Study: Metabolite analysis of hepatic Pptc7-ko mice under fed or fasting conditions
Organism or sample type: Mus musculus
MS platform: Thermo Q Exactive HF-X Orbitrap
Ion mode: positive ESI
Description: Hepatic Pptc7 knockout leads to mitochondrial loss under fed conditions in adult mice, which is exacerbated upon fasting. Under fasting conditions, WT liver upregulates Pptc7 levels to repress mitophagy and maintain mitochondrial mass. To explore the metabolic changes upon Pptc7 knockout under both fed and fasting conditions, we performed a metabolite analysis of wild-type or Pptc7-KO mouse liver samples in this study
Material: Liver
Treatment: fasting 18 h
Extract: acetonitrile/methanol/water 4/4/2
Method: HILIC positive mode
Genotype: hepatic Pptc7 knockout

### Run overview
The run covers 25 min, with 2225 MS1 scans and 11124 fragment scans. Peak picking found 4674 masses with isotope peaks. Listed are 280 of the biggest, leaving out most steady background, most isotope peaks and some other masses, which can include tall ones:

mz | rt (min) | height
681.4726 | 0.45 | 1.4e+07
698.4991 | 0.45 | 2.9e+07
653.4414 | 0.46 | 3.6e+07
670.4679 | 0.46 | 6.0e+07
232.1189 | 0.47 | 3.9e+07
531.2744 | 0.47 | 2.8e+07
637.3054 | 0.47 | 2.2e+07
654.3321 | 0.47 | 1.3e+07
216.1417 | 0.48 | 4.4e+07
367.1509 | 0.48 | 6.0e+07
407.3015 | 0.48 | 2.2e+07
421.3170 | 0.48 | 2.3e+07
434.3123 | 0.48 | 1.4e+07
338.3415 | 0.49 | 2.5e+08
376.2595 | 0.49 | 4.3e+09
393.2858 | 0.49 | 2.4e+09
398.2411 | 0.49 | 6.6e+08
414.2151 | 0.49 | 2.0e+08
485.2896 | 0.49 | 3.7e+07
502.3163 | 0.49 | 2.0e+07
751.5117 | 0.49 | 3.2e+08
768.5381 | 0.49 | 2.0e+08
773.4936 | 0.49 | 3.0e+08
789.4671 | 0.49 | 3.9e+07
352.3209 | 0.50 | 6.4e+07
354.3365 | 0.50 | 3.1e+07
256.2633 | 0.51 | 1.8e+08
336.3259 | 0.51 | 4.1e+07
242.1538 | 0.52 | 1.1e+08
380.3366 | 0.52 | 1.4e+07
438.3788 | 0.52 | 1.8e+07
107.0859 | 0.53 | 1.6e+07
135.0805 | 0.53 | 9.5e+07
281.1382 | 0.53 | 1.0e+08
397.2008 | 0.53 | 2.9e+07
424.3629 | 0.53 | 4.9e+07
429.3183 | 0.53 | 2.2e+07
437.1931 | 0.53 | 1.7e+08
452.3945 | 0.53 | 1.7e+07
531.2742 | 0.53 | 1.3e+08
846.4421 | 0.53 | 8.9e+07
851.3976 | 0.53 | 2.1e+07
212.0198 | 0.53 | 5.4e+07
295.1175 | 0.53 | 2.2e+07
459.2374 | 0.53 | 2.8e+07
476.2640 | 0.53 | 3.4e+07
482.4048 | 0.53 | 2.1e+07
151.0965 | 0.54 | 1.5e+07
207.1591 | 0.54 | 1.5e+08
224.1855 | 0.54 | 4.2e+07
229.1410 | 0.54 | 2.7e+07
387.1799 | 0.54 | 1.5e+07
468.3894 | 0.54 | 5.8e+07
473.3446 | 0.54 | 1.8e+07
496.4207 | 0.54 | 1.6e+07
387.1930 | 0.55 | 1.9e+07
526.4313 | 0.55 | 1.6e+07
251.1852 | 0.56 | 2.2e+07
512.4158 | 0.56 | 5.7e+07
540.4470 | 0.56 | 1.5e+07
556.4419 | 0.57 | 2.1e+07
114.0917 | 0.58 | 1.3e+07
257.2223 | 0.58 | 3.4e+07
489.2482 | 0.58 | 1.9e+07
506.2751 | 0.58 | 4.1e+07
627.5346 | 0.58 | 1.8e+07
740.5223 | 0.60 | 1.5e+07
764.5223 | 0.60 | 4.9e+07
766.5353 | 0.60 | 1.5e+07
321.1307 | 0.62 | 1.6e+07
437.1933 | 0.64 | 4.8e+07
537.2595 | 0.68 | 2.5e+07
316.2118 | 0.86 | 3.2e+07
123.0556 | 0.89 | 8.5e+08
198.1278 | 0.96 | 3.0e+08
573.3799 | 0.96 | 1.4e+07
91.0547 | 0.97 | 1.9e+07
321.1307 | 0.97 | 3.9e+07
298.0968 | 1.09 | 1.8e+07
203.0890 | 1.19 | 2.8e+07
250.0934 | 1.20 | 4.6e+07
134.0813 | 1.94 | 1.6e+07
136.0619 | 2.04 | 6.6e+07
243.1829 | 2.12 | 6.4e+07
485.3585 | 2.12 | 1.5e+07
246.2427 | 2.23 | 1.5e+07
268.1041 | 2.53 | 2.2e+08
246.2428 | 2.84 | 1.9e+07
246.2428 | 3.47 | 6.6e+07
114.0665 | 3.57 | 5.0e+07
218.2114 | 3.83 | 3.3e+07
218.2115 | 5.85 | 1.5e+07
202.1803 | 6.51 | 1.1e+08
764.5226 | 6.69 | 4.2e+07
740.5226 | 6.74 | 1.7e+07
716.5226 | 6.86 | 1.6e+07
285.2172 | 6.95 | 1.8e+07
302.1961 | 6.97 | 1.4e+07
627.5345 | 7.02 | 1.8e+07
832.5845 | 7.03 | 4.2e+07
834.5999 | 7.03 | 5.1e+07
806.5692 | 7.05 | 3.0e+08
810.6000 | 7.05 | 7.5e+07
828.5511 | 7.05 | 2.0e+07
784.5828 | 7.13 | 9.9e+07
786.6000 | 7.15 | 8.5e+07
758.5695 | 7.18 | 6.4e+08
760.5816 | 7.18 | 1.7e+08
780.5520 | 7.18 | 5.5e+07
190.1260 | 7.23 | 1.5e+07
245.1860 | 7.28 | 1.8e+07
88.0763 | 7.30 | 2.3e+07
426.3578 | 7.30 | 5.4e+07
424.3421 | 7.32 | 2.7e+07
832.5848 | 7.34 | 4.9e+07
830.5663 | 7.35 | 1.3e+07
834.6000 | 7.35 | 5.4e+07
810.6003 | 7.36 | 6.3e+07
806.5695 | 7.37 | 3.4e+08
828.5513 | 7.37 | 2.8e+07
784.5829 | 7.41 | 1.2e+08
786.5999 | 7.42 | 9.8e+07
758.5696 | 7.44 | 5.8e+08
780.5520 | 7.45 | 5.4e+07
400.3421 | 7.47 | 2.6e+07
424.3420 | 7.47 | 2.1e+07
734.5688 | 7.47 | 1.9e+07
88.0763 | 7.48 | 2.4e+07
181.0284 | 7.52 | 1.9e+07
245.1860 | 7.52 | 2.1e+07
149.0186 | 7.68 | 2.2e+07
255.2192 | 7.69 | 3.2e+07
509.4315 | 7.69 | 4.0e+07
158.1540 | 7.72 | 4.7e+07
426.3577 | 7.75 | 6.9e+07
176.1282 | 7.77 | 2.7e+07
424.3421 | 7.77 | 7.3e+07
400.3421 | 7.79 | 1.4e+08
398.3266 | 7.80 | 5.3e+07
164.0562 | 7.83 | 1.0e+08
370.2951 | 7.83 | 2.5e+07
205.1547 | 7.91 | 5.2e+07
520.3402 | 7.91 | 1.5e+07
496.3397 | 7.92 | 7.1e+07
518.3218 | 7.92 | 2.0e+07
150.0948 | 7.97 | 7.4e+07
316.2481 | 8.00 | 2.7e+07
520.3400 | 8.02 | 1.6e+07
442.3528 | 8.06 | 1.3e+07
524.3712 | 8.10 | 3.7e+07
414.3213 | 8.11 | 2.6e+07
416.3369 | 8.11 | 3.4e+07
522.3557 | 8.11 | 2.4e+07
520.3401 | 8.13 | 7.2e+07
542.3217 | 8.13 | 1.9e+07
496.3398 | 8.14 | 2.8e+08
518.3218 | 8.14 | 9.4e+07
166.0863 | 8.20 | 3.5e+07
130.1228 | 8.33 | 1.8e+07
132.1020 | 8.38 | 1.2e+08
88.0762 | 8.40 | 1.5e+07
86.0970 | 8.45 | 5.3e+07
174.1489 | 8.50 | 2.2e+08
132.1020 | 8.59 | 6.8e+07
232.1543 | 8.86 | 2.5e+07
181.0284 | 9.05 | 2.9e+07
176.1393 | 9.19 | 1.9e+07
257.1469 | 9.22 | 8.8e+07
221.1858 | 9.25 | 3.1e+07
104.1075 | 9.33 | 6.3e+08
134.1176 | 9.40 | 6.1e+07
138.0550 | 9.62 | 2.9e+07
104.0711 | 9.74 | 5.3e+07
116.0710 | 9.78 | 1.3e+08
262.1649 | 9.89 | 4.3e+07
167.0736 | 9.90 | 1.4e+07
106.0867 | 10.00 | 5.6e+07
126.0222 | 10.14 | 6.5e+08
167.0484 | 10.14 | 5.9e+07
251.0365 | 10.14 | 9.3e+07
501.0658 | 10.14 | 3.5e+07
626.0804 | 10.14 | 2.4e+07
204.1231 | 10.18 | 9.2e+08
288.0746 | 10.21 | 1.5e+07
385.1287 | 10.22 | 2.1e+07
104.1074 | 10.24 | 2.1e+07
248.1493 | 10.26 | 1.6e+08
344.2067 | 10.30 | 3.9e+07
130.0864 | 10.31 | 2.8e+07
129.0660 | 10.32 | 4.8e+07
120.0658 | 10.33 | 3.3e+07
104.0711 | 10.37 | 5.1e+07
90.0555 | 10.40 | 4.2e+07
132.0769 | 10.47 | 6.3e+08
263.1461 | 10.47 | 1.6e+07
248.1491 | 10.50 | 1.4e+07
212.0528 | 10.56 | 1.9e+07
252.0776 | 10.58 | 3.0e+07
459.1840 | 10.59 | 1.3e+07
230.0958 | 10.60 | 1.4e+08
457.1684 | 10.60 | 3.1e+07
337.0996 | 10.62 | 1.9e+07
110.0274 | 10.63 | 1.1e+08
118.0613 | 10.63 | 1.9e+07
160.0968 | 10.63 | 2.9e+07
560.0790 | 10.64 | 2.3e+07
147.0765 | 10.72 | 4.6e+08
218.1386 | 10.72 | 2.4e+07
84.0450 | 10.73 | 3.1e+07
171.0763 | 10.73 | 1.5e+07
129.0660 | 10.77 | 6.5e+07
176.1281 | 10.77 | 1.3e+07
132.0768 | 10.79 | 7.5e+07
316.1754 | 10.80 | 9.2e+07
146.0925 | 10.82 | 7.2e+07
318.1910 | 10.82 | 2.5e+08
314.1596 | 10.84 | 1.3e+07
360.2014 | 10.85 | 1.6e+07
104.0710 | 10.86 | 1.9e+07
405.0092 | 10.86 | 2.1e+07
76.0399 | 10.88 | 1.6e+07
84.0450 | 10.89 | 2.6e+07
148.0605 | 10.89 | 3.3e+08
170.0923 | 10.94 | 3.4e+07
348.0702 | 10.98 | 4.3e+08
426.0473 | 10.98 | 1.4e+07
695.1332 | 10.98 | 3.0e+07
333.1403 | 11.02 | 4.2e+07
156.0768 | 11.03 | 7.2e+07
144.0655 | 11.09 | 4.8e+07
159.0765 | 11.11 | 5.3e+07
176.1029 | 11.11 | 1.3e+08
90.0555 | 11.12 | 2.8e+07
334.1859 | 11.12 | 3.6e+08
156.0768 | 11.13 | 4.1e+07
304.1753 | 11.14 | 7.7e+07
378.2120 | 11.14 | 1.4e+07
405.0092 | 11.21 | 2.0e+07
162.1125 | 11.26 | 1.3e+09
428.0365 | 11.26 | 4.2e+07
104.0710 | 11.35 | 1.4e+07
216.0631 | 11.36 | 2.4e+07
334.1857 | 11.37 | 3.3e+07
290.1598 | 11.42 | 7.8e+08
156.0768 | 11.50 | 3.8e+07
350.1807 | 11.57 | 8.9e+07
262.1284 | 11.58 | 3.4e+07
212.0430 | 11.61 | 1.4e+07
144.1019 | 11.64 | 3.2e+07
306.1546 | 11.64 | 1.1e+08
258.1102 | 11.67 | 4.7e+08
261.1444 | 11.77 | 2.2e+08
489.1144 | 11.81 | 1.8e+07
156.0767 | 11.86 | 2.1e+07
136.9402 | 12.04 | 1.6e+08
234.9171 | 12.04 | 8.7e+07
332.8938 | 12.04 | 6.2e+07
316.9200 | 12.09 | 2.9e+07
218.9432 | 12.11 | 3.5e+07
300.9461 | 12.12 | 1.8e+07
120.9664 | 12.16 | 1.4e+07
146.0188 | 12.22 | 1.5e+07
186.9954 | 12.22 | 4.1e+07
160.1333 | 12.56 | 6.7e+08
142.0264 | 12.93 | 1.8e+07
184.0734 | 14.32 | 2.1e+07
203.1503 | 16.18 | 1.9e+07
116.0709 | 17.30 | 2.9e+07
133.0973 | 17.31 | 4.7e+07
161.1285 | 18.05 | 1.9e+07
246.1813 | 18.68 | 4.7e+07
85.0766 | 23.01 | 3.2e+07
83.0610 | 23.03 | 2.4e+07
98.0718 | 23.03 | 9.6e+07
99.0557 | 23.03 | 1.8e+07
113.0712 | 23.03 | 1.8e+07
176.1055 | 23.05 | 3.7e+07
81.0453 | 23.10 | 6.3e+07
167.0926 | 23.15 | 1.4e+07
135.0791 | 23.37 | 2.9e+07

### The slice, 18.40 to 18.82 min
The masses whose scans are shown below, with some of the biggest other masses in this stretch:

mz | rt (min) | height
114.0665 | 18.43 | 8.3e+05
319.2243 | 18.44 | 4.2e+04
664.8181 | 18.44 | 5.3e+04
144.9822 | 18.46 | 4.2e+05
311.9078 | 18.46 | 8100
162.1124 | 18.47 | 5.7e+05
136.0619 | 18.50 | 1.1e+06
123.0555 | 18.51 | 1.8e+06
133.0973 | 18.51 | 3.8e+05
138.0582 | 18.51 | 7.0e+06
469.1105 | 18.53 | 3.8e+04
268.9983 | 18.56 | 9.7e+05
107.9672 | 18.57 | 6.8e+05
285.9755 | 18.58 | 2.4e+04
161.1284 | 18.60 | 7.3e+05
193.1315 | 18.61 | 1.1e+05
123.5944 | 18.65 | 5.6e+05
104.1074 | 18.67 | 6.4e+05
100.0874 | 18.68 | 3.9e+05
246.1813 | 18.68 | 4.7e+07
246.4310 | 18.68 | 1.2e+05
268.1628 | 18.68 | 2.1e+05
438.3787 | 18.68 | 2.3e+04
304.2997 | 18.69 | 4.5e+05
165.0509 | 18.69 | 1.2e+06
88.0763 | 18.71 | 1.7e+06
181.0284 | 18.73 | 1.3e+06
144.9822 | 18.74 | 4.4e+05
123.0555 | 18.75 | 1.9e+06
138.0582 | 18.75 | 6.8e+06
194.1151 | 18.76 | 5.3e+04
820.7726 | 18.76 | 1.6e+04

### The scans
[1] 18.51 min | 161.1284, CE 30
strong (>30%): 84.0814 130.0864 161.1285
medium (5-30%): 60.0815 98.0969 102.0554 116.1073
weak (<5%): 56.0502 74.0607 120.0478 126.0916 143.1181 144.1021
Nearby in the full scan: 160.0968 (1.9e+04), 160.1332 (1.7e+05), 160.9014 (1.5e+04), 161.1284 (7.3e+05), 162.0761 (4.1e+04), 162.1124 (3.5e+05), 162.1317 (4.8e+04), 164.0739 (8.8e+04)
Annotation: Neutral formula C7H16N2O2 ([M+H]+); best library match N-Methyllysine, SMILES CNCCCCC(N)C(=O)O.
Peak formulas, by exact mass:
  161.1285 = precursor
  144.1021 = C7H14NO2+ (loss of NH3)
  143.1181 = C7H15N2O+ (loss of H2O)
  130.0864 = C6H12NO2+ (loss of CH5N)
  116.1073 = C6H14NO+ (loss of CH3NO)
  98.0969 = C6H12N+ (loss of CH5NO2)
  84.0814 = C5H10N+ (loss of C2H7NO2)
  56.0502 = C3H6N+

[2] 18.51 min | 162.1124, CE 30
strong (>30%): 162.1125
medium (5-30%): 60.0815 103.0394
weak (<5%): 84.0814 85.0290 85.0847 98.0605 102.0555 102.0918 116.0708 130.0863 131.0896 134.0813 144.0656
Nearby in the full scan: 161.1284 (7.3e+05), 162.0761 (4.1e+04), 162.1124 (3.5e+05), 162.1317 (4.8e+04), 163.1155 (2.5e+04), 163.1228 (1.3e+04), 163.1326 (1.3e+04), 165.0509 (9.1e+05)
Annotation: Ion formula C7H16NO3+; adduct and structure open.
Peak formulas, by exact mass:
  162.1125 = precursor
  134.0813 = C5H12NO3+ (loss of C2H4)
  130.0863 = C6H12NO2+ (loss of CH4O)
  116.0708 = C5H10NO2+ (loss of C2H6O)
  103.0394 = C4H7O3+ (loss of C3H9N)
  102.0918 = C5H12NO+ (loss of C2H4O2)
  98.0605 = C5H8NO+
  85.0290 = C4H5O2+
  84.0814 = C5H10N+ (loss of C2H6O3)
  60.0815 = C3H10N+

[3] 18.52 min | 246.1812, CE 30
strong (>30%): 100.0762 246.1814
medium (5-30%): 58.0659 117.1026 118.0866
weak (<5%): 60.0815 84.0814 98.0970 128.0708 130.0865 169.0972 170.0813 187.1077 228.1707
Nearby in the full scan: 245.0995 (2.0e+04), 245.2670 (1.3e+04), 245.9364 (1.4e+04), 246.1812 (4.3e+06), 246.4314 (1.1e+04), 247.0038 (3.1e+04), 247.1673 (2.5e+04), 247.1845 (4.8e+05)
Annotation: Ion C11H24N3O3+, likely [M]+ of C11H24N3O3; structure open. Class: Carboxylic acids and derivatives.
Peak formulas, by exact mass:
  246.1814 = precursor
  187.1077 = C8H15N2O3+ (loss of C3H9N)
  169.0972 = C8H13N2O2+
  118.0866 = C5H12NO2+
  117.1026 = C5H13N2O+
  100.0762 = C5H10NO+
  84.0814 = C5H10N+
  60.0815 = C3H10N+
  58.0659 = C3H8N+
Possible structures for C11H24N3O3 [M]+ (probability):
  C[N+](C)(C)CC(=O)NCCCCC(N)C(=O)O: 0.22
  C[N+](C)(C)CC(=O)NC(CCCCN)C(=O)O (in silico): 0.12
  something else: 0.66

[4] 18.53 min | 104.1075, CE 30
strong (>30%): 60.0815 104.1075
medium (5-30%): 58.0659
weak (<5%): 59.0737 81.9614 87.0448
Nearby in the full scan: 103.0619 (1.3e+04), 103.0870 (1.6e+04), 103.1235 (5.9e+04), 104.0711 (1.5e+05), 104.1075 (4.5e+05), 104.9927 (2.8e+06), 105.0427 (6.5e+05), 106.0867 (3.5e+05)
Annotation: Best structure, with high confidence: Choline, C[N+](C)(C)CCO (C5H14NO, [M]+). Class: Organonitrogen compounds.
Peak formulas, by exact mass:
  104.1075 = precursor
  60.0815 = C3H10N+ protonated trimethylamine
  58.0659 = C3H8N+ dimethyliminium
Possible structures for C5H14NO [M]+ (probability):
  Choline, C[N+](C)(C)CCO: 0.93
  something else: 0.07

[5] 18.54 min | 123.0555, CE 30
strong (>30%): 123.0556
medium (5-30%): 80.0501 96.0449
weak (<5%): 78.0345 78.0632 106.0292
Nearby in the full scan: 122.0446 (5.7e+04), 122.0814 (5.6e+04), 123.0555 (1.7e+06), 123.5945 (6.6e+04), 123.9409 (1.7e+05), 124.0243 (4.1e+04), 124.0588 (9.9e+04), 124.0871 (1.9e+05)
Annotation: Ion formula C6H7N2O+; adduct and structure open. Class: Pyridines and derivatives.
Peak formulas, by exact mass:
  123.0556 = precursor
  106.0292 = C6H4NO+ (loss of NH3)
  96.0449 = C5H6NO+ (loss of HCN)
  80.0501 = C5H6N+ (loss of HNCO)

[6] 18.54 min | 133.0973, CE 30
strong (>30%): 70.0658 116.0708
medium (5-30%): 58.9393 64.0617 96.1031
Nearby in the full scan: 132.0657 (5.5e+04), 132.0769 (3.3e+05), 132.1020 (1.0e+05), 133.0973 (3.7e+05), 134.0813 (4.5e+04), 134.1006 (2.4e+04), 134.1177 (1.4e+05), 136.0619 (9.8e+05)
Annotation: Ion formula C5H13N2O2+; adduct and structure open.
Peak formulas, by exact mass:
  116.0708 = C5H10NO2+ (loss of NH3)
  70.0658 = C4H8N+ (loss of CH5NO2)
Possible structures (probability):
  Ornithine, NCCCC(N)C(=O)O as [M+H]+: 0.10
  Proline, O=C(O)C1CCCN1 as [M+NH4]+: 0.03
  something else: 0.87

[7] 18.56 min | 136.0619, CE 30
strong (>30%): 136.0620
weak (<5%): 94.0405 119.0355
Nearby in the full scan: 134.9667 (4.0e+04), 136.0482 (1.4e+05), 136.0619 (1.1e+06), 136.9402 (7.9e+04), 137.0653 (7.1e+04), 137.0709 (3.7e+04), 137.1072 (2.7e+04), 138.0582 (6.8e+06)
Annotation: Ion formula C5H6N5+; adduct and structure open.
Peak formulas, by exact mass:
  136.0620 = precursor
  119.0355 = C5H3N4+ (loss of NH3)
  94.0405 = C4H4N3+ (loss of CH2N2)

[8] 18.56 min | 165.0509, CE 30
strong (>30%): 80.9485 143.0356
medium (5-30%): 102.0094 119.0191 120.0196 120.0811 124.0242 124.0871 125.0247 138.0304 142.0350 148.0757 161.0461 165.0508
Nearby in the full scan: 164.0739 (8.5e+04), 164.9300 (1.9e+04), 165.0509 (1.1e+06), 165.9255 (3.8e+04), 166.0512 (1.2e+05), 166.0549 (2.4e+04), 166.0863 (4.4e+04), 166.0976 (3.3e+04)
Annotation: Probably not a sample metabolite as such: magnesium adduct ion, MgC6H9N2O2+. This scan alone may not settle the call.

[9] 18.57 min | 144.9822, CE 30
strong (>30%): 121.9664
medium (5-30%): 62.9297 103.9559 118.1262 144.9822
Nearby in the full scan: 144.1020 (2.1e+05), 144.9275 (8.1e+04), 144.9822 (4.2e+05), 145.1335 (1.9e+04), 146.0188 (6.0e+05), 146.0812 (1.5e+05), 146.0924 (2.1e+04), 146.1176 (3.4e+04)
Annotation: Reads as inorganic or metal-containing ion.

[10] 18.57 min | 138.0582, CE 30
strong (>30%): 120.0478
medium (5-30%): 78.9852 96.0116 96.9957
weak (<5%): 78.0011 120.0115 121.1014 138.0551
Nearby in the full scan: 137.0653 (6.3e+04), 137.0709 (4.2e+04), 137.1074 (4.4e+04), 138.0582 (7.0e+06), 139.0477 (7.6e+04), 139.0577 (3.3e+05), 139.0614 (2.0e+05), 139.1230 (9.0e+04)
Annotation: Mass differences fit H2O to 120.0478, C3H9N to 78.9852. Formula candidates: C4H12NO2S+, score 0.84. The first would be C4H11NO2S as [M+H]+. Assuming C4H12NO2S+: assigned ions: 120.0478 C4H10NOS+, 96.0116 CH6NO2S+, 78.9852 CH3O2S+.

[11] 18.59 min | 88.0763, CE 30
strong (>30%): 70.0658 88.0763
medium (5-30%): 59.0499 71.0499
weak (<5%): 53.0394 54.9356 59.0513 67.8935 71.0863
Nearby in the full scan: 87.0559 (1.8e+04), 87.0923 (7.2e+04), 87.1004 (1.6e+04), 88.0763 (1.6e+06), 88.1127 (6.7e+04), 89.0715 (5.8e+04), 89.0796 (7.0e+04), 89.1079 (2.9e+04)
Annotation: Ion C4H10NO+, likely [M+H]+ of C4H9NO; structure open.
Peak formulas, by exact mass:
  88.0763 = precursor
  71.0499 = C4H7O+ (loss of NH3)
  70.0658 = C4H8N+ (loss of H2O)
  59.0499 = C3H7O+ (loss of CH3N)
  53.0394 = C4H5+ (loss of H2O + NH3)
Possible structures for C4H9NO [M+H]+ (probability):
  3-aminobut-3-en-2-ol, C=C(N)C(C)O: 0.12
  1-aminobut-3-en-1-ol, C=CCC(N)O: 0.04
  2-methylazetidin-2-ol, CC1(O)CCN1: 0.04
  something else: 0.80

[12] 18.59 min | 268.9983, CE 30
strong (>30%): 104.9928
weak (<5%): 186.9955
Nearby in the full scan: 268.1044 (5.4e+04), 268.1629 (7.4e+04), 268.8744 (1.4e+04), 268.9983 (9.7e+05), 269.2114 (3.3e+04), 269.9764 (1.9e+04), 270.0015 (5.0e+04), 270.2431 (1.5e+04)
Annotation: Probably not a sample metabolite as such: salt cluster ion, C6H9O6Na4+.

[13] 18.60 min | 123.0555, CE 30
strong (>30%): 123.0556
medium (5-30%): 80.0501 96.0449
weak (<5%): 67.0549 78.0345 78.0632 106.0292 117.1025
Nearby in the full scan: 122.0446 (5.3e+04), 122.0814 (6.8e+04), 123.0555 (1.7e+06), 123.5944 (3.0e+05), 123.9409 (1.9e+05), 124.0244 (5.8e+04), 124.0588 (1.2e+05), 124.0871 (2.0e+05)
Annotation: Tentatively Nicotinamide, NC(=O)c1cccnc1 (C6H6N2O, [M+H]+).
Peak formulas, by exact mass:
  123.0556 = precursor
  106.0292 = C6H4NO+ (loss of NH3)
  96.0449 = C5H6NO+ (loss of HCN)
  80.0501 = C5H6N+ (loss of HNCO)
  78.0345 = C5H4N+ (loss of CH3NO)
Possible structures for C6H6N2O [M+H]+ (probability):
  Nicotinamide, NC(=O)c1cccnc1: 0.63
  something else: 0.37

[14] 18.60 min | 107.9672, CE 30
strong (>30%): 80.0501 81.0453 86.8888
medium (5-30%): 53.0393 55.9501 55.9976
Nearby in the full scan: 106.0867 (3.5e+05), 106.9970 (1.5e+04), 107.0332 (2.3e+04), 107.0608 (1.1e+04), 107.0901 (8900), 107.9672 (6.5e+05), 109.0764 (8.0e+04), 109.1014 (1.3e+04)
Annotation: Not annotated.

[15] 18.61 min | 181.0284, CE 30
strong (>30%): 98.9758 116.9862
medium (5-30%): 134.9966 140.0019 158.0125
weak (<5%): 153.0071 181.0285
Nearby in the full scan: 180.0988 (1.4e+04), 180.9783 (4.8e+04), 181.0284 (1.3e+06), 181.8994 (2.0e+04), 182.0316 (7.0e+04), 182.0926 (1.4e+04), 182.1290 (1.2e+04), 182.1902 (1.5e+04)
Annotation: Probably not a sample metabolite as such: calcium adduct ion, CaC6H9N2O2+.

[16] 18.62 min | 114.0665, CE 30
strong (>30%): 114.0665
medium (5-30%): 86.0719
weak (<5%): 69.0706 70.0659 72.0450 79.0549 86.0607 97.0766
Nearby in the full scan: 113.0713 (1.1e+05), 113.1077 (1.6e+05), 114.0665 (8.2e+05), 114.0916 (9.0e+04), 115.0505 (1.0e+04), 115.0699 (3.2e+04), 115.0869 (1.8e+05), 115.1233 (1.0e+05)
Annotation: Tentatively Creatinine, CN1CC(=O)NC1=N or a related isomer (C4H7N3O, [M+H]+). Class: Carboxylic acids and derivatives.
Peak formulas, by exact mass:
  114.0665 = precursor
  86.0719 = C3H8N3+ (loss of CO)
  72.0450 = C3H6NO+ (loss of CH2N2)
Possible structures (probability):
  Creatinine, CN1CC(=O)NC1=N as [M+H]+: 0.37
  Creatine, CN(CC(=O)O)C(=N)N as [M+H-H2O]+: 0.07
  something else: 0.56

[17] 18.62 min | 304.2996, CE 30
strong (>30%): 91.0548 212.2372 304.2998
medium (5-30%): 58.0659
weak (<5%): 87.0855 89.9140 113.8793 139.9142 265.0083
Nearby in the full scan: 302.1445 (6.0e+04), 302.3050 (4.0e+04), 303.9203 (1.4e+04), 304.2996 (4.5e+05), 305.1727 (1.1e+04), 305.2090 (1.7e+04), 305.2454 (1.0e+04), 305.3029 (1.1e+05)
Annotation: Tentatively Benzododecinium, CCCCCCCCCCCC[N+](C)(C)Cc1ccccc1 or a related isomer (C21H38N, [M]+).
Peak formulas, by exact mass:
  304.2998 = precursor
  212.2372 = C14H30N+ (loss of C7H8)
  91.0548 = C7H7+
  58.0659 = C3H8N+

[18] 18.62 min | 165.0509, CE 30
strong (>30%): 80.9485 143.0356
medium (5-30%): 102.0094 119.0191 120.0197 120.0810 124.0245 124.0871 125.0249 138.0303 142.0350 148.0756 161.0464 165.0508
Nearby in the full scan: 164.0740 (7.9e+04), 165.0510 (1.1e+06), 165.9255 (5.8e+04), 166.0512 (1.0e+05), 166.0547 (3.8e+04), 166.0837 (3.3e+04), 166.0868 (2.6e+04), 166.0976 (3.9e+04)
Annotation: Probably not a sample metabolite as such: magnesium adduct ion, MgC6H9N2O2+. This scan alone may not settle the call.

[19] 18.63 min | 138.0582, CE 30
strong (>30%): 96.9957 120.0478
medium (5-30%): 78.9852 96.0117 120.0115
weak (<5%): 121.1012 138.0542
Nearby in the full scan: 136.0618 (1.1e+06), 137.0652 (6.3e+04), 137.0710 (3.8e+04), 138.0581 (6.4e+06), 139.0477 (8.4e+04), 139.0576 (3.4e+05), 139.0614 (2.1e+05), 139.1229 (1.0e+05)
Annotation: Mass differences fit H2O to 120.0478, C3H9N to 78.9852.

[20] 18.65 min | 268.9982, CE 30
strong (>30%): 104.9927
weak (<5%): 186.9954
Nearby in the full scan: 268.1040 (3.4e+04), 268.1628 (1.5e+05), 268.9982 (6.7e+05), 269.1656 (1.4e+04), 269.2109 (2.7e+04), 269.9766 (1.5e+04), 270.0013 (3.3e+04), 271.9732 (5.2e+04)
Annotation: Probably not a sample metabolite as such: salt cluster ion, C6H9O6Na4+.

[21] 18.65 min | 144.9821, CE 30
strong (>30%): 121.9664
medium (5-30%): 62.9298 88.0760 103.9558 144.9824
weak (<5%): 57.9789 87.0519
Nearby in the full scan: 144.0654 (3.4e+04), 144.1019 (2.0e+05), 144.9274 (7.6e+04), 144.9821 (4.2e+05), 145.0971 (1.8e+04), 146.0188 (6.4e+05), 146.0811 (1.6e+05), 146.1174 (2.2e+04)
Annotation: Reads as inorganic or metal-containing ion. This scan alone may not settle the call.

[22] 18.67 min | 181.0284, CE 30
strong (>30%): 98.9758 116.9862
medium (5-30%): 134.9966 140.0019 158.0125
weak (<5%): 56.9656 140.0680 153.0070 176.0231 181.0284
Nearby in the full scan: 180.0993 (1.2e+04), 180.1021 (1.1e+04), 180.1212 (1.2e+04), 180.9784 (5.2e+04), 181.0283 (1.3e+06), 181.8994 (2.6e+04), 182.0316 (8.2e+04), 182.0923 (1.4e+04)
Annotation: Probably not a sample metabolite as such: calcium adduct ion, CaC6H9N2O2+.

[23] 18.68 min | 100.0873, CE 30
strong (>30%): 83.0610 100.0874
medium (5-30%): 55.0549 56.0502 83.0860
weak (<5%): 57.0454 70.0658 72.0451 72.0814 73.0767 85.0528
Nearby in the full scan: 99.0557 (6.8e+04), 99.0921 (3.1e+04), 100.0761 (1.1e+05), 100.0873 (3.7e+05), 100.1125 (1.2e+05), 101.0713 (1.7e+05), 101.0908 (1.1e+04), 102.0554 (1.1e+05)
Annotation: Ion C4H10N3+, likely [M+H]+ of C4H9N3; structure open.
Peak formulas, by exact mass:
  100.0874 = precursor
  83.0610 = C4H7N2+ (loss of NH3)
  56.0502 = C3H6N+ (loss of CH4N2)

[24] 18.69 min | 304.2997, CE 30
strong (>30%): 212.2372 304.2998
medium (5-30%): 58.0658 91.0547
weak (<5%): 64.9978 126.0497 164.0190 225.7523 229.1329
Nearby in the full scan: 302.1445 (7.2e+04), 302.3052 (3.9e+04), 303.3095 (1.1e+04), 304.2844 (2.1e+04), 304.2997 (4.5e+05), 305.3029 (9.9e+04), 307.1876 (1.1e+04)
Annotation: Tentatively Benzododecinium, CCCCCCCCCCCC[N+](C)(C)Cc1ccccc1 or a related isomer (C21H38N, [M]+). Class: Benzene and substituted derivatives.
Peak formulas, by exact mass:
  304.2998 = precursor
  212.2372 = C14H30N+ (loss of C7H8)
  91.0547 = C7H7+
  58.0658 = C3H8N+

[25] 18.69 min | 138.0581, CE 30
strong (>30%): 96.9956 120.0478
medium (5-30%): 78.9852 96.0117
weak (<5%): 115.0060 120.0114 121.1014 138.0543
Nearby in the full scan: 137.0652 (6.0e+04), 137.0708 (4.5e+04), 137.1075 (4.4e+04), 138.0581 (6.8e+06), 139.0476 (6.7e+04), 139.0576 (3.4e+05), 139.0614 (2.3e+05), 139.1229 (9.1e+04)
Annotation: Mass differences fit H2O to 120.0478, C3H9N to 78.9852.

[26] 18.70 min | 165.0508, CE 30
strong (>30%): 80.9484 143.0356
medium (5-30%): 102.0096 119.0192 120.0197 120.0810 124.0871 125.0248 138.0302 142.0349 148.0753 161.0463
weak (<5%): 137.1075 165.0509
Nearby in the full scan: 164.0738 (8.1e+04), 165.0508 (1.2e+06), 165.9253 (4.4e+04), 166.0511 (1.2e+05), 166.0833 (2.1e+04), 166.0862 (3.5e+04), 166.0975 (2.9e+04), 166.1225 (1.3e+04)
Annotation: Probably not a sample metabolite as such: magnesium adduct ion, MgC6H9N2O2+. This scan alone may not settle the call.

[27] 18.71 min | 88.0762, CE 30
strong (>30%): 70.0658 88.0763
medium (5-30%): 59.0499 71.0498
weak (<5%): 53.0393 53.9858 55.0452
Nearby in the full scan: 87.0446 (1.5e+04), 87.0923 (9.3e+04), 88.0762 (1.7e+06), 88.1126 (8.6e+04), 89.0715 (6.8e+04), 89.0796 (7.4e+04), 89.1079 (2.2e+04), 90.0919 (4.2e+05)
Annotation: Ion C4H10NO+, likely [M+H]+ of C4H9NO; structure open.
Peak formulas, by exact mass:
  88.0763 = precursor
  71.0498 = C4H7O+ (loss of NH3)
  70.0658 = C4H8N+ (loss of H2O)
  59.0499 = C3H7O+ (loss of CH3N)
  53.0393 = C4H5+ (loss of H2O + NH3)
Possible structures for C4H9NO [M+H]+ (probability):
  3-aminobut-3-en-2-ol, C=C(N)C(C)O: 0.12
  1-aminobut-3-en-1-ol, C=CCC(N)O: 0.04
  2-methylazetidin-2-ol, CC1(O)CCN1: 0.04
  something else: 0.80

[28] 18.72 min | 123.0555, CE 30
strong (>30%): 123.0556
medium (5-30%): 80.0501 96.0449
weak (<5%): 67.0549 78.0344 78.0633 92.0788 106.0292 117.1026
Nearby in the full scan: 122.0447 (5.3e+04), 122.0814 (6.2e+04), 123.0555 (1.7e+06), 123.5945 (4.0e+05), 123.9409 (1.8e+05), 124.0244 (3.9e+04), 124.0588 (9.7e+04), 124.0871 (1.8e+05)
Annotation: Tentatively Nicotinamide, NC(=O)c1cccnc1 (C6H6N2O, [M+H]+). Class: Pyridines and derivatives.
Peak formulas, by exact mass:
  123.0556 = precursor
  106.0292 = C6H4NO+ (loss of NH3)
  96.0449 = C5H6NO+ (loss of HCN)
  80.0501 = C5H6N+ (loss of HNCO)
Possible structures for C6H6N2O [M+H]+ (probability):
  Nicotinamide, NC(=O)c1cccnc1: 0.63
  something else: 0.37

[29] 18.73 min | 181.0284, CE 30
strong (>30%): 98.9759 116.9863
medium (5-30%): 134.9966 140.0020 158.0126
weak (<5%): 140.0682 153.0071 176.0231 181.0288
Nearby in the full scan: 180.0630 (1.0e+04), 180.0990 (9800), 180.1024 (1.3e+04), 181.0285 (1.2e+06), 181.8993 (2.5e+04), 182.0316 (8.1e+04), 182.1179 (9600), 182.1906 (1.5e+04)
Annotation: Probably not a sample metabolite as such: calcium adduct ion, CaC6H9N2O2+.

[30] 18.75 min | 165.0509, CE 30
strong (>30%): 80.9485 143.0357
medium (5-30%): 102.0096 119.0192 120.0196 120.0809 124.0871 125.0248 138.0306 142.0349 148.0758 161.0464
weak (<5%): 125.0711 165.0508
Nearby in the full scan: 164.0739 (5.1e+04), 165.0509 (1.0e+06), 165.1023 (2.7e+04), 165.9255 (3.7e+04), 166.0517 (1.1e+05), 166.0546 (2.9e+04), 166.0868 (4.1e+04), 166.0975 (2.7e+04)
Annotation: Probably not a sample metabolite as such: magnesium adduct ion, MgC6H9N2O2+. This scan alone may not settle the call.

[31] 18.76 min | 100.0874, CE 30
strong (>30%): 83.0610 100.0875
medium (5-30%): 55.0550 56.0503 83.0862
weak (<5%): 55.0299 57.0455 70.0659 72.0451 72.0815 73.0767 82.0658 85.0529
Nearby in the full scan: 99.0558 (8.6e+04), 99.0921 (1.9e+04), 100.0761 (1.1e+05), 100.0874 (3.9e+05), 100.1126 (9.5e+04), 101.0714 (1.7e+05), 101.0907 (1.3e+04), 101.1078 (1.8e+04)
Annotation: Ion C4H10N3+, likely [M+H]+ of C4H9N3; structure open.
Peak formulas, by exact mass:
  100.0875 = precursor
  83.0610 = C4H7N2+ (loss of NH3)
  57.0455 = C2H5N2+ (loss of C2H5N)
  56.0503 = C3H6N+ (loss of CH4N2)

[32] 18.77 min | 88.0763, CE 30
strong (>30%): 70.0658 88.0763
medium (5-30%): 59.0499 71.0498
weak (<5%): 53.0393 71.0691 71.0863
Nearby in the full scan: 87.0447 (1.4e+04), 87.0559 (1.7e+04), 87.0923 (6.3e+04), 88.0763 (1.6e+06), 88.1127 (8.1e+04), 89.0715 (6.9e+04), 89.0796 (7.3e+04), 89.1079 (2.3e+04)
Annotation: Ion C4H10NO+, likely [M+H]+ of C4H9NO; structure open.
Peak formulas, by exact mass:
  88.0763 = precursor
  71.0498 = C4H7O+ (loss of NH3)
  70.0658 = C4H8N+ (loss of H2O)
  59.0499 = C3H7O+ (loss of CH3N)
  53.0393 = C4H5+ (loss of H2O + NH3)
Possible structures for C4H9NO [M+H]+ (probability):
  3-aminobut-3-en-2-ol, C=C(N)C(C)O: 0.12
  1-aminobut-3-en-1-ol, C=CCC(N)O: 0.04
  2-methylazetidin-2-ol, CC1(O)CCN1: 0.04
  something else: 0.80

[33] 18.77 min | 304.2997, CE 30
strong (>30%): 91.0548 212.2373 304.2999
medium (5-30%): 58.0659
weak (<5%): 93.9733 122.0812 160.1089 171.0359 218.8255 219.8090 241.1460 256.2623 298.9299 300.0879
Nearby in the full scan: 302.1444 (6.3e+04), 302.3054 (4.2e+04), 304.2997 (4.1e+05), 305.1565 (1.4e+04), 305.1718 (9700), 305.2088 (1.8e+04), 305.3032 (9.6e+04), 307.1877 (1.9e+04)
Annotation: Tentatively Benzododecinium, CCCCCCCCCCCC[N+](C)(C)Cc1ccccc1 or a related isomer (C21H38N, [M]+). Class: Benzene and substituted derivatives.
Peak formulas, by exact mass:
  304.2999 = precursor
  212.2373 = C14H30N+ (loss of C7H8)
  91.0548 = C7H7+
  58.0659 = C3H8N+

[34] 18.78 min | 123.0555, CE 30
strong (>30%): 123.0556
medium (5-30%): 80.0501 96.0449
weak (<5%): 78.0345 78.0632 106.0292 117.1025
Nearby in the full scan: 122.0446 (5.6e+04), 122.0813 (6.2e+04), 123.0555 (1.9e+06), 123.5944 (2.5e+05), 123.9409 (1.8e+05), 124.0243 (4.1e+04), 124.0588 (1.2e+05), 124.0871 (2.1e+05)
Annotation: Tentatively Nicotinamide, NC(=O)c1cccnc1 (C6H6N2O, [M+H]+).
Peak formulas, by exact mass:
  123.0556 = precursor
  106.0292 = C6H4NO+ (loss of NH3)
  96.0449 = C5H6NO+ (loss of HCN)
  80.0501 = C5H6N+ (loss of HNCO)
Possible structures for C6H6N2O [M+H]+ (probability):
  Nicotinamide, NC(=O)c1cccnc1: 0.64
  something else: 0.36

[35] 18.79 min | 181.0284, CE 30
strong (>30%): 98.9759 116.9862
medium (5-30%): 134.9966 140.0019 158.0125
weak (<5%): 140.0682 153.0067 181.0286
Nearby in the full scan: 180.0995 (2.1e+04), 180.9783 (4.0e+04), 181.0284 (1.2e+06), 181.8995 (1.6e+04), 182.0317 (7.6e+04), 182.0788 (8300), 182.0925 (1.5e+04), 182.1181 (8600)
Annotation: Probably not a sample metabolite as such: calcium adduct ion, CaC6H9N2O2+.

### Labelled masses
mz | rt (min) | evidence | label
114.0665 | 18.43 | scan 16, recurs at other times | tentatively Creatinine or an isomer, C4H7N3O [M+H]+ (perhaps background, or a peak's tail)
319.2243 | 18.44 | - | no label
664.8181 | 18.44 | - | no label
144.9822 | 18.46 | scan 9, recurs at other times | probably an inorganic or metal-containing ion (perhaps background, or a peak's tail)
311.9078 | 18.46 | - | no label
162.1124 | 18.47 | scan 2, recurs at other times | C7H16NO3+ (perhaps background, or a peak's tail)
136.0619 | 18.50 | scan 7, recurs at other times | C5H6N5+ (perhaps background, or a peak's tail)
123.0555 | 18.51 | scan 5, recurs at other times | C6H7N2O+ (perhaps background, or a peak's tail)
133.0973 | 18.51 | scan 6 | C5H13N2O2+
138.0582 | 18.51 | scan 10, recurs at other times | no label (perhaps background, or a peak's tail)
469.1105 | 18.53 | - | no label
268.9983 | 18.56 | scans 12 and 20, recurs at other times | probably a salt cluster ion (perhaps background, or a peak's tail)
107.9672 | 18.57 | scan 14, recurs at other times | no label (perhaps background, or a peak's tail)
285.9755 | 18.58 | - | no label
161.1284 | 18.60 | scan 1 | putatively N-Methyllysine, C7H16N2O2 [M+H]+
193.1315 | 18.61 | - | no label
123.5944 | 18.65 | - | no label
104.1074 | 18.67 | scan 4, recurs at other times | Choline, C5H14NO [M]+ (perhaps background, or a peak's tail)
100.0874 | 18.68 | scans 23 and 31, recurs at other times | probably C4H9N3 [M+H]+ (perhaps background, or a peak's tail)
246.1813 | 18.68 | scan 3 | probably C11H24N3O3 [M]+
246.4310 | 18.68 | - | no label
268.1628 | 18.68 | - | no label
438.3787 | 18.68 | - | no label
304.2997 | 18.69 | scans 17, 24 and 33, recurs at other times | tentatively Benzododecinium or an isomer, C21H38N [M]+, usually a lab contaminant (perhaps background, or a peak's tail)
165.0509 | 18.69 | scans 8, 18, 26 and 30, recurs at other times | probably a magnesium adduct ion (perhaps background, or a peak's tail)
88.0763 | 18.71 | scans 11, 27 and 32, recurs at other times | probably C4H9NO [M+H]+ (perhaps background, or a peak's tail)
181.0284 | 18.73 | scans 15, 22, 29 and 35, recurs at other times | probably a calcium adduct ion (perhaps background, or a peak's tail)
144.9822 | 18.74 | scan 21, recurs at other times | probably an inorganic or metal-containing ion (perhaps background, or a peak's tail)
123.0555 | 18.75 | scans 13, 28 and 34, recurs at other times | tentatively Nicotinamide, C6H6N2O [M+H]+ (perhaps background, or a peak's tail)
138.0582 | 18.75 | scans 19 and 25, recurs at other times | no label (perhaps background, or a peak's tail)
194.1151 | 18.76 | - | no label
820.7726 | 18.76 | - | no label